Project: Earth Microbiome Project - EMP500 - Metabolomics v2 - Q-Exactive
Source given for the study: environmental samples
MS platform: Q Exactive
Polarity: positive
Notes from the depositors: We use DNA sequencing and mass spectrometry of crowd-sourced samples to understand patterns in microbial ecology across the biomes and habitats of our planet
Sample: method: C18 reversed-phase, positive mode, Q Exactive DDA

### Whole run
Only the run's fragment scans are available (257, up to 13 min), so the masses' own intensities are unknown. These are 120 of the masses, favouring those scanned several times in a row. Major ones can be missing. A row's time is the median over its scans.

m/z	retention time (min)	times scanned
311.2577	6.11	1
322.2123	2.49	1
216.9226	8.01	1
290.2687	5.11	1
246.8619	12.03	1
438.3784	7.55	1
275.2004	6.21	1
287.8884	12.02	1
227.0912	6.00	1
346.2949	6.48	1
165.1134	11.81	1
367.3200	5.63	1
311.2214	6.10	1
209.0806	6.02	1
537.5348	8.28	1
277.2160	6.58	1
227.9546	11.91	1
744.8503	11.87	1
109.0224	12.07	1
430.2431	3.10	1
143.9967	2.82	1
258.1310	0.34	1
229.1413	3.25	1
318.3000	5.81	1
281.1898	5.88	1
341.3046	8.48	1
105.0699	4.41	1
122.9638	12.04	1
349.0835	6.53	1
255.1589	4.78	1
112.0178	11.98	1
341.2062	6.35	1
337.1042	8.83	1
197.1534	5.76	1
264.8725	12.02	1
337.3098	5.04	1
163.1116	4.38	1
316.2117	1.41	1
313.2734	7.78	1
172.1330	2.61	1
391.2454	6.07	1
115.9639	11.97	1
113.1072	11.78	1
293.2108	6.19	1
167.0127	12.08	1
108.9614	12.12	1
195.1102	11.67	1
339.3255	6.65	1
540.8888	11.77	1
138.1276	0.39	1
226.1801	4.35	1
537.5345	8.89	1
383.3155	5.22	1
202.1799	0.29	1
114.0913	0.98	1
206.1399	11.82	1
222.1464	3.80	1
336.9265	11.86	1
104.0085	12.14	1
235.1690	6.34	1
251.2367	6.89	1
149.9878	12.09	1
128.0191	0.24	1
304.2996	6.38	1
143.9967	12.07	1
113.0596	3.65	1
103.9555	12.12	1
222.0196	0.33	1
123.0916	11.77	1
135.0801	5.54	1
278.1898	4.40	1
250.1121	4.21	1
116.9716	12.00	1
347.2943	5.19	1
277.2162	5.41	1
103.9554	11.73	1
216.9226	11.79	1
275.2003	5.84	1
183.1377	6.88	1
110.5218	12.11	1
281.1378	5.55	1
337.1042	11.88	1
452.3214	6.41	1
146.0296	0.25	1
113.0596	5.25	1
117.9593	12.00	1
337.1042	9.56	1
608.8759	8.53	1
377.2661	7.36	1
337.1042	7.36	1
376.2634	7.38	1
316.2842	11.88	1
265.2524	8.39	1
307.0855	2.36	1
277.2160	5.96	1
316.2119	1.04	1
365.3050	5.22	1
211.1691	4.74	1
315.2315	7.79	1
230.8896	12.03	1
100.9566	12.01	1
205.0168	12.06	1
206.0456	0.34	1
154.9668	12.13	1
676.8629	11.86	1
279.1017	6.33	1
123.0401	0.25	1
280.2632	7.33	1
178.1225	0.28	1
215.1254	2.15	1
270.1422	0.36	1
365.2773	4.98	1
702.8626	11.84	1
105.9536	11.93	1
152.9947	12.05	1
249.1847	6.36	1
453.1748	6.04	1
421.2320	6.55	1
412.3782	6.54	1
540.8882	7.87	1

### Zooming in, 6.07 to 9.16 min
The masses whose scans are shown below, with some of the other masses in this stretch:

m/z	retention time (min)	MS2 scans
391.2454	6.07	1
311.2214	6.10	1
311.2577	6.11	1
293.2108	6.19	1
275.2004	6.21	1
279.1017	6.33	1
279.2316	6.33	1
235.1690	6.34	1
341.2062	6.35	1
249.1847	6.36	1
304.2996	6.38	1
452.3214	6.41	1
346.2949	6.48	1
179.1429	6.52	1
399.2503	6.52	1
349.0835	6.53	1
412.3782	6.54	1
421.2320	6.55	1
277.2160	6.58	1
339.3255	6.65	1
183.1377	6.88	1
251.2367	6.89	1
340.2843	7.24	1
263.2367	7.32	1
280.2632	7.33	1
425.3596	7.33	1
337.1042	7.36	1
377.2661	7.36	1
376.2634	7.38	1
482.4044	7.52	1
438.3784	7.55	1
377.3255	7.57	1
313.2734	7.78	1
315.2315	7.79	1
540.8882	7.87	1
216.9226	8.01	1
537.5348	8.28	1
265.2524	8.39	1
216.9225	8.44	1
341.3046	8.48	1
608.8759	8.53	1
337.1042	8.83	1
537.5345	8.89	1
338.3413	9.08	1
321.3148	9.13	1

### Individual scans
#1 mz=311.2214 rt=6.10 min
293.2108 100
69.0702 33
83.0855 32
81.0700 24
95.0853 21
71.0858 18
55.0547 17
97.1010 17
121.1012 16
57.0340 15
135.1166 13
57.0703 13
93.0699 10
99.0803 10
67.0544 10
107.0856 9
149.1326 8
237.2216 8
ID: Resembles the [M+H-H2O]+ spectrum of 8-hydroxy-8-(3-octyloxiran-2-yl)octanoic acid (CCCCCCCCC1OC1C(O)CCCCCCC(=O)O, m/z 297.2424); the precursor differs by +O -H2. 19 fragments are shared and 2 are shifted. Ion formula C18H31O4+. Treat the relationship as a lead only.
Annotated peaks:
- 55.0547 C4H7+
- 57.0703 C4H9+
- 67.0544 C5H7+
- 69.0702 C5H9+
- 71.0858 C5H11+
- 81.0700 C6H9+
- 83.0855 C6H11+
- 93.0699 C7H9+
- 95.0853 C7H11+
- 97.1010 C7H13+
- 99.0803 C6H11O+
- 107.0856 C8H11+
- 121.1012 C9H13+
- 135.1166 C10H15+
- 149.1326 C11H17+
- 293.2108 C18H29O3+

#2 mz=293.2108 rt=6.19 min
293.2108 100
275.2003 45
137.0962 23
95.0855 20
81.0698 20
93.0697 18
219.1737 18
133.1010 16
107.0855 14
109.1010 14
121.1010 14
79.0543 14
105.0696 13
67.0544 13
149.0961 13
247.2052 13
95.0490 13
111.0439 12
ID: Composition C18H29O3+; not identified further. (p = 1.00).
Annotated peaks:
- 67.0544 C5H7+
- 79.0543 C6H7+
- 81.0698 C6H9+
- 93.0697 C7H9+
- 95.0490 C6H7O+
- 95.0855 C7H11+
- 105.0696 C8H9+
- 107.0855 C8H11+
- 109.1010 C8H13+
- 111.0439 C6H7O2+
- 121.1010 C9H13+
- 133.1010 C10H13+
- 137.0962 C9H13O+
- 149.0961 C10H13O+
- 219.1737 C15H23O+
- 247.2052 C17H27O+
- 275.2003 C18H27O2+
- 293.2108 precursor

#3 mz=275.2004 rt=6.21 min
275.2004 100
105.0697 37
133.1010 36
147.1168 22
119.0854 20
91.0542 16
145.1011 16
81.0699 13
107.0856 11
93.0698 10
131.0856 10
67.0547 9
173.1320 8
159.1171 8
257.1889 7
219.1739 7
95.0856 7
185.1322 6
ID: Composition C18H27O2+; not identified further. (p = 1.00). Likely class: Fatty Acyls.
Annotated peaks:
- 67.0547 C5H7+
- 81.0699 C6H9+
- 91.0542 C7H7+
- 93.0698 C7H9+
- 95.0856 C7H11+
- 105.0697 C8H9+
- 107.0856 C8H11+
- 119.0854 C9H11+
- 131.0856 C10H11+
- 133.1010 C10H13+
- 145.1011 C11H13+
- 147.1168 C11H15+
- 159.1171 C12H15+
- 173.1320 C13H17+
- 185.1322 C14H17+
- 219.1739 C15H23O+
- 257.1889 C18H25O+
- 275.2004 precursor

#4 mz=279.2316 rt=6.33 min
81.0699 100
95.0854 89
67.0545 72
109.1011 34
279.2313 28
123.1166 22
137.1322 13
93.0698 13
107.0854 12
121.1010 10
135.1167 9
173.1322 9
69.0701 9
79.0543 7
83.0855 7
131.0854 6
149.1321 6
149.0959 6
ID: Composition C18H31O2+; not identified further. (p = 1.00). Likely class: Fatty Acyls.
Annotated peaks:
- 67.0545 C5H7+
- 69.0701 C5H9+
- 79.0543 C6H7+
- 81.0699 C6H9+
- 83.0855 C6H11+
- 93.0698 C7H9+
- 95.0854 C7H11+
- 107.0854 C8H11+
- 109.1011 C8H13+
- 121.1010 C9H13+
- 123.1166 C9H15+
- 131.0854 C10H11+
- 135.1167 C10H15+
- 137.1322 C10H17+
- 149.0959 C10H13O+
- 149.1321 C11H17+
- 279.2313 precursor

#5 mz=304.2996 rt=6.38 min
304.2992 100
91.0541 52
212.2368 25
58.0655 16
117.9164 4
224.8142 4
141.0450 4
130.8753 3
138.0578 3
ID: [M]+ of C21H38N: Benzododecinium, CCCCCCCCCCCC[N+](C)(C)Cc1ccccc1, or an isomer much like it. (p = 0.95).
Annotated peaks:
- 58.0655 C3H8N+
- 91.0541 C7H7+
- 212.2368 C14H30N+
- 304.2992 precursor

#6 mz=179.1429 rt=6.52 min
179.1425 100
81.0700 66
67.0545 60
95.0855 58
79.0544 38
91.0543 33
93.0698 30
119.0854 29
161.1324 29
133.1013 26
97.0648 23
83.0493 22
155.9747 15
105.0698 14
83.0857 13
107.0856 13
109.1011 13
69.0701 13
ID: Composition C12H19O+; not identified further. (p = 0.99).
Annotated peaks:
- 67.0545 C5H7+
- 69.0701 C5H9+
- 79.0544 C6H7+
- 81.0700 C6H9+
- 83.0493 C5H7O+
- 83.0857 C6H11+
- 91.0543 C7H7+
- 93.0698 C7H9+
- 95.0855 C7H11+
- 97.0648 C6H9O+
- 105.0698 C8H9+
- 107.0856 C8H11+
- 109.1011 C8H13+
- 119.0854 C9H11+
- 133.1013 C10H13+
- 161.1324 C12H17+
- 179.1425 precursor

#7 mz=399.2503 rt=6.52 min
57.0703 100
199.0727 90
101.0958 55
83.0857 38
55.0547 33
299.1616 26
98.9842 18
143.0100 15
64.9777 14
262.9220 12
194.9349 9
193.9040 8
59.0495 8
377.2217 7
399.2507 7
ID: Best structure, with high confidence: Tri(butoxyethyl)phosphate, CCCCOCCOP(=O)(OCCOCCCC)OCCOCCCC (C18H39O7P, [M+H]+). (p = 0.96).
Annotated peaks:
- 55.0547 C4H7+
- 57.0703 C4H9+ (piece *CCCC)
- 59.0495 C3H7O+
- 83.0857 C6H11+
- 98.9842 H4O4P+
- 101.0958 C6H13O+ (piece *CCOCCCC)
- 143.0100 C2H8O5P+
- 199.0727 C6H16O5P+
- 299.1616 C12H28O6P+ (piece *OP(=O)(OCCOCCCC)OCCOCCCC)
- 399.2507 precursor
Chance of each structure for C18H39O7P [M+H]+:
- 96% Tri(butoxyethyl)phosphate, CCCCOCCOP(=O)(OCCOCCCC)OCCOCCCC
- 4% other

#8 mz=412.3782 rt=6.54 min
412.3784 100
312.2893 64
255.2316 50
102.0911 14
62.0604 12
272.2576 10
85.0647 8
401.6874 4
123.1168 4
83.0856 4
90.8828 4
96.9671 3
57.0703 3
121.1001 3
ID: C25H50NO3+; most likely C25H49NO3 as [M+H]+. No structure assigned. (p = 0.88).
Annotated peaks:
- 57.0703 C4H9+
- 62.0604 C2H8NO+
- 83.0856 C6H11+
- 85.0647 C5H9O+
- 102.0911 C5H12NO+
- 121.1001 C9H13+
- 123.1168 C9H15+
- 255.2316 C16H31O2+
- 272.2576 C16H34NO2+
- 312.2893 C19H38NO2+
- 412.3784 precursor
Chance of each structure for C25H49NO3 [M+H]+:
- 18% CCCCCCCCCCCCCC(=O)OCCN1C(C)(C)CC(O)CC1(C)C (in silico)
- 82% other

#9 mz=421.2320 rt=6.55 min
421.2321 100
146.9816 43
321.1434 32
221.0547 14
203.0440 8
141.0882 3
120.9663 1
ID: Appears at about the same time as scan 7, and the two masses fit one molecule, C18H39O7P, as [M+H]+ there and [M+Na]+ here. That would make the ion C18H39NaO7P+.
Annotated peaks:
- 141.0882 C6H14NaO2+
- 146.9816 C2H5NaO4P+
- 203.0440 C6H13NaO4P+
- 221.0547 C6H15NaO5P+
- 321.1434 C12H27NaO6P+
- 421.2321 precursor
Chance of each structure for C18H39O7P [M+Na]+:
- 17% Tri(butoxyethyl)phosphate, CCCCOCCOP(=O)(OCCOCCCC)OCCOCCCC
- 83% other

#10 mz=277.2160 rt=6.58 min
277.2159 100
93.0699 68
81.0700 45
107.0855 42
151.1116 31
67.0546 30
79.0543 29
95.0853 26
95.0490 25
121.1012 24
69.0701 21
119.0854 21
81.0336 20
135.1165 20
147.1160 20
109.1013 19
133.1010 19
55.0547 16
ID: Composition C18H29O2+; not identified further. (p = 1.00).
Annotated peaks:
- 55.0547 C4H7+
- 67.0546 C5H7+
- 69.0701 C5H9+
- 79.0543 C6H7+
- 81.0336 C5H5O+
- 81.0700 C6H9+
- 93.0699 C7H9+
- 95.0490 C6H7O+
- 95.0853 C7H11+
- 107.0855 C8H11+
- 109.1013 C8H13+
- 119.0854 C9H11+
- 121.1012 C9H13+
- 133.1010 C10H13+
- 135.1165 C10H15+
- 147.1160 C11H15+
- 151.1116 C10H15O+
- 277.2159 precursor

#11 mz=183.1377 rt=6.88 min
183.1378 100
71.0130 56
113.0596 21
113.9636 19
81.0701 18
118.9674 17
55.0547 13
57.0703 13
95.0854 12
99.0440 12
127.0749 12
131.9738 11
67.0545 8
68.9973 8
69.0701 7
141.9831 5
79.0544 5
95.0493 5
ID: C11H19O2+; most likely C11H18O2 as [M+H]+. No structure assigned. (p = 0.92).
Annotated peaks:
- 55.0547 C4H7+
- 57.0703 C4H9+
- 67.0545 C5H7+
- 68.9973 C3HO2+
- 69.0701 C5H9+
- 71.0130 C3H3O2+
- 79.0544 C6H7+
- 81.0701 C6H9+
- 95.0493 C6H7O+
- 95.0854 C7H11+
- 99.0440 C5H7O2+
- 113.0596 C6H9O2+
- 127.0749 C7H11O2+
- 183.1378 precursor
Chance of each structure for C11H18O2 [M+H]+:
- 18% 2-hexyl-2,3-dihydropyran-4-one, CCCCCCC1CC(=O)C=CO1
- 4% 4-hexyl-3-hydroxycyclopent-2-en-1-one, CCCCCCC1CC(=O)C=C1O
- 4% 3-methyl-2-pentyl-2,3-dihydropyran-4-one, CCCCCC1OC=CC(=O)C1C
- 4% 2-methyl-2-pentyl-3H-pyran-4-one, CCCCCC1(C)CC(=O)C=CO1
- 70% other

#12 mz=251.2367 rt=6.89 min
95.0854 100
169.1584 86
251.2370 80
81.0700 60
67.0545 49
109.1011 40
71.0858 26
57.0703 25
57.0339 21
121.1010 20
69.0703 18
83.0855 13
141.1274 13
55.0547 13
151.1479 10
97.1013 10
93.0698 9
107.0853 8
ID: C17H31O+; most likely C17H30O as [M+H]+. No structure assigned. (p = 0.85). Likely class: Organooxygen compounds.
Annotated peaks:
- 55.0547 C4H7+
- 57.0339 C3H5O+
- 57.0703 C4H9+
- 67.0545 C5H7+
- 69.0703 C5H9+
- 71.0858 C5H11+
- 81.0700 C6H9+
- 83.0855 C6H11+
- 93.0698 C7H9+
- 95.0854 C7H11+
- 97.1013 C7H13+
- 107.0853 C8H11+
- 109.1011 C8H13+
- 121.1010 C9H13+
- 141.1274 C9H17O+
- 151.1479 C11H19+
- 169.1584 C11H21O+
- 251.2370 precursor
Chance of each structure for C17H30O [M+H]+:
- 11% CCCCCCCCC(=O)C=CC1CCCCC1 (in silico)
- 89% other

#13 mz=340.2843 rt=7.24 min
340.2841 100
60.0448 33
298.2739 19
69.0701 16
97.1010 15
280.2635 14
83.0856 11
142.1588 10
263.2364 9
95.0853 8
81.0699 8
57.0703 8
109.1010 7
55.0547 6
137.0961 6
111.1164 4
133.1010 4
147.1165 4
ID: Composition C20H38NO3+; not identified further. (p = 1.00).
Annotated peaks:
- 55.0547 C4H7+
- 57.0703 C4H9+
- 60.0448 C2H6NO+
- 69.0701 C5H9+
- 81.0699 C6H9+
- 83.0856 C6H11+
- 95.0853 C7H11+
- 97.1010 C7H13+
- 109.1010 C8H13+
- 111.1164 C8H15+
- 133.1010 C10H13+
- 137.0961 C9H13O+
- 142.1588 C9H20N+
- 147.1165 C11H15+
- 263.2364 C18H31O+
- 280.2635 C18H34NO+
- 298.2739 C18H36NO2+
- 340.2841 precursor

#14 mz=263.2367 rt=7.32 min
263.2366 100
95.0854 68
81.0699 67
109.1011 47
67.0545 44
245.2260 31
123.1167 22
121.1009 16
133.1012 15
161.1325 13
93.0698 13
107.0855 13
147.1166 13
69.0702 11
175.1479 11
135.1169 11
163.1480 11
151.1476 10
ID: Composition C18H31O+; not identified further. (p = 1.00).
Annotated peaks:
- 67.0545 C5H7+
- 69.0702 C5H9+
- 81.0699 C6H9+
- 93.0698 C7H9+
- 95.0854 C7H11+
- 107.0855 C8H11+
- 109.1011 C8H13+
- 121.1009 C9H13+
- 123.1167 C9H15+
- 133.1012 C10H13+
- 135.1169 C10H15+
- 147.1166 C11H15+
- 151.1476 C11H19+
- 161.1325 C12H17+
- 163.1480 C12H19+
- 175.1479 C13H19+
- 245.2260 C18H29+
- 263.2366 precursor

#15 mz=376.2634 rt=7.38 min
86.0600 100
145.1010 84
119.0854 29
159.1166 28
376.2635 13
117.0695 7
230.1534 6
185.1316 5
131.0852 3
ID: Best ion formula, uncertain: C26H34NO+. (p = 0.58).
Annotated peaks:
- 86.0600 C4H8NO+
- 117.0695 C9H9+
- 119.0854 C9H11+
- 145.1010 C11H13+
- 159.1166 C12H15+
- 185.1316 C14H17+
- 230.1534 C15H20NO+
- 376.2635 precursor

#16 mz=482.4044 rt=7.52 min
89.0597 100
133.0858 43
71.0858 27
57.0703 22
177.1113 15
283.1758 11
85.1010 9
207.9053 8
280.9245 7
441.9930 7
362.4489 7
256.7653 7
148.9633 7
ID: C25H56NO7+; most likely C25H52O7 as [M+NH4]+. No structure assigned. (p = 0.96). Likely class: Organooxygen compounds.
Annotated peaks:
- 57.0703 C4H9+
- 71.0858 C5H11+
- 85.1010 C6H13+
- 283.1758 C12H27O7+

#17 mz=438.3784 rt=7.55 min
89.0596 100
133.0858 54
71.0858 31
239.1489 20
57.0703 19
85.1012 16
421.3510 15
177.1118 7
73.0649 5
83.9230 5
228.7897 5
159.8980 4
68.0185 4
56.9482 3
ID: C23H52NO6+; most likely C23H48O6 as [M+NH4]+. No structure assigned. (p = 0.97). Likely class: Organooxygen compounds.
Annotated peaks:
- 57.0703 C4H9+
- 71.0858 C5H11+
- 73.0649 C4H9O+
- 85.1012 C6H13+
- 239.1489 C10H23O6+
- 421.3510 C23H49O6+

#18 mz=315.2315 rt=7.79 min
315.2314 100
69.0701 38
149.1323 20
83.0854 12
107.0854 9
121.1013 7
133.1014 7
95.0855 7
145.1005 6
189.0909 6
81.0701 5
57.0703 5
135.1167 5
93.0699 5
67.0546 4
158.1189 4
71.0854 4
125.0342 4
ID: Composition C21H31O2+; not identified further. May be an in-source fragment. (p = 0.96).
Annotated peaks:
- 57.0703 C4H9+
- 67.0546 C5H7+
- 69.0701 C5H9+
- 71.0854 C5H11+
- 81.0701 C6H9+
- 83.0854 C6H11+
- 93.0699 C7H9+
- 95.0855 C7H11+
- 107.0854 C8H11+
- 121.1013 C9H13+
- 133.1014 C10H13+
- 135.1167 C10H15+
- 145.1005 C11H13+
- 149.1323 C11H17+
- 189.0909 C12H13O2+
- 315.2314 precursor

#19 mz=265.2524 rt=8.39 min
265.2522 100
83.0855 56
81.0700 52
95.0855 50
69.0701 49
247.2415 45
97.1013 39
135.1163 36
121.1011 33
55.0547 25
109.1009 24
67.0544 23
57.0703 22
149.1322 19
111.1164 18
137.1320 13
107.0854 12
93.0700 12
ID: FA 18:1, C18H34O2, [M+H-H2O]+ (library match).
Annotated peaks:
- 55.0547 C4H7+
- 57.0703 C4H9+
- 67.0544 C5H7+
- 69.0701 C5H9+
- 81.0700 C6H9+
- 83.0855 C6H11+
- 93.0700 C7H9+
- 95.0855 C7H11+
- 97.1013 C7H13+
- 107.0854 C8H11+
- 109.1009 C8H13+
- 111.1164 C8H15+
- 121.1011 C9H13+
- 135.1163 C10H15+
- 137.1320 C10H17+
- 149.1322 C11H17+
- 247.2415 C18H31+
- 265.2522 precursor

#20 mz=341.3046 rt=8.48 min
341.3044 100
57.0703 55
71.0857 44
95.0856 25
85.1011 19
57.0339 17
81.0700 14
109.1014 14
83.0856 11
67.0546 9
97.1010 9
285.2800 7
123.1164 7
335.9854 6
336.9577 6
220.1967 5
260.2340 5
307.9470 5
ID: Composition C21H41O3+; not identified further. (p = 1.00).
Annotated peaks:
- 57.0339 C3H5O+
- 57.0703 C4H9+
- 67.0546 C5H7+
- 71.0857 C5H11+
- 81.0700 C6H9+
- 83.0856 C6H11+
- 85.1011 C6H13+
- 95.0856 C7H11+
- 97.1010 C7H13+
- 109.1014 C8H13+
- 123.1164 C9H15+
- 341.3044 precursor

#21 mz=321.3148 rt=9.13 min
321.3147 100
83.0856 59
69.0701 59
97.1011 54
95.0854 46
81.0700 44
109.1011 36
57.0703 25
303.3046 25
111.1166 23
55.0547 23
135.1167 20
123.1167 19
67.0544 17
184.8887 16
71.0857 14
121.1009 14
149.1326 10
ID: Composition C22H41O+; not identified further. (p = 1.00).
Annotated peaks:
- 55.0547 C4H7+
- 57.0703 C4H9+
- 67.0544 C5H7+
- 69.0701 C5H9+
- 71.0857 C5H11+
- 81.0700 C6H9+
- 83.0856 C6H11+
- 95.0854 C7H11+
- 97.1011 C7H13+
- 109.1011 C8H13+
- 111.1166 C8H15+
- 121.1009 C9H13+
- 123.1167 C9H15+
- 135.1167 C10H15+
- 149.1326 C11H17+
- 303.3046 C22H39+
- 321.3147 precursor

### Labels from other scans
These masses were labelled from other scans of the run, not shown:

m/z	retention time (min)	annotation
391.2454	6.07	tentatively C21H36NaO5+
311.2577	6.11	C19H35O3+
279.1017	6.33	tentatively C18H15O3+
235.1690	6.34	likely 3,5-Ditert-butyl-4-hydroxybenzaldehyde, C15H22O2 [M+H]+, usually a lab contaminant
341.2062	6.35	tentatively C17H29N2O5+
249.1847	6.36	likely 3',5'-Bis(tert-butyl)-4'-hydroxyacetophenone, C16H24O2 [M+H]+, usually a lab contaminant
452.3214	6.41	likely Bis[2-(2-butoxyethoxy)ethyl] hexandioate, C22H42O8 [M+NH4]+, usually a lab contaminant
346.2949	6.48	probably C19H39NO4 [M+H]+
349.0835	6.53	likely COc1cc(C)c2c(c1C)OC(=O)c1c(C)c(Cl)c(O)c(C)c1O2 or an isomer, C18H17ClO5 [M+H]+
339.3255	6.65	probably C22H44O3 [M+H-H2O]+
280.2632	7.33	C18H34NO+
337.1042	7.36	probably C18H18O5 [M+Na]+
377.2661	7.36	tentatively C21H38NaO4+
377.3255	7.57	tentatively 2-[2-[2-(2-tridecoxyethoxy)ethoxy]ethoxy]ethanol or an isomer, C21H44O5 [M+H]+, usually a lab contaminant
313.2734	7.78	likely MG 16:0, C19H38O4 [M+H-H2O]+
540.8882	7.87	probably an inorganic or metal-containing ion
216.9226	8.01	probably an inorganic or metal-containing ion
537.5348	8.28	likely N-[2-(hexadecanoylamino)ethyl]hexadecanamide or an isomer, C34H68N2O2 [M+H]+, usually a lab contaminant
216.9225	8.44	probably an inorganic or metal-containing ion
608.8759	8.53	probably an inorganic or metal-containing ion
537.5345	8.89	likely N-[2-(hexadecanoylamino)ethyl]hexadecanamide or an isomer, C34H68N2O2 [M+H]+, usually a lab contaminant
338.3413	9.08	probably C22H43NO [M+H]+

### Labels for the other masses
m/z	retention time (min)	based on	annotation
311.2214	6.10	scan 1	C18H31O4+
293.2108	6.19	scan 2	C18H29O3+
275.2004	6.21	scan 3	C18H27O2+
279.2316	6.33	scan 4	C18H31O2+
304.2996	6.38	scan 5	Benzododecinium or an isomer, C21H38N [M]+, usually a lab contaminant
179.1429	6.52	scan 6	C12H19O+
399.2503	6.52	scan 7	Tri(butoxyethyl)phosphate, C18H39O7P [M+H]+, usually a lab contaminant
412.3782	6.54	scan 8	probably C25H49NO3 [M+H]+
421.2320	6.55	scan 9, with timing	probably [M+Na]+ of the molecule that gives 399.2503 (Tri(butoxyethyl)phosphate), usually a lab contaminant
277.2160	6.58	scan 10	C18H29O2+
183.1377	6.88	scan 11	probably C11H18O2 [M+H]+
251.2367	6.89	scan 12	probably C17H30O [M+H]+
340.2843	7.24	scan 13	C20H38NO3+
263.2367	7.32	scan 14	C18H31O+
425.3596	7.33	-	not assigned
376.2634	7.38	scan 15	tentatively C26H34NO+
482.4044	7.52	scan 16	probably C25H52O7 [M+NH4]+
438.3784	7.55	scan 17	probably C23H48O6 [M+NH4]+
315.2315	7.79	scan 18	probably C21H31O2+
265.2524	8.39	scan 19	putatively FA 18:1, C18H34O2 [M+H-H2O]+
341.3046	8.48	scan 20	C21H41O3+
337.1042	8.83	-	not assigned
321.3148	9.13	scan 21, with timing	probably [M+H-NH3]+ of the molecule that gives 338.3413 (C22H43NO)

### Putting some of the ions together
- At 6.52 min, 2 masses probably come from one molecule, Tri(butoxyethyl)phosphate (C18H39O7P), usually a lab contaminant: 399.2503 [M+H]+ and 421.2320 [M+Na]+.
- At 9.08 min, 2 masses probably come from one molecule, C22H43NO: 338.3413 [M+H]+ and 321.3148 [M+H-NH3]+.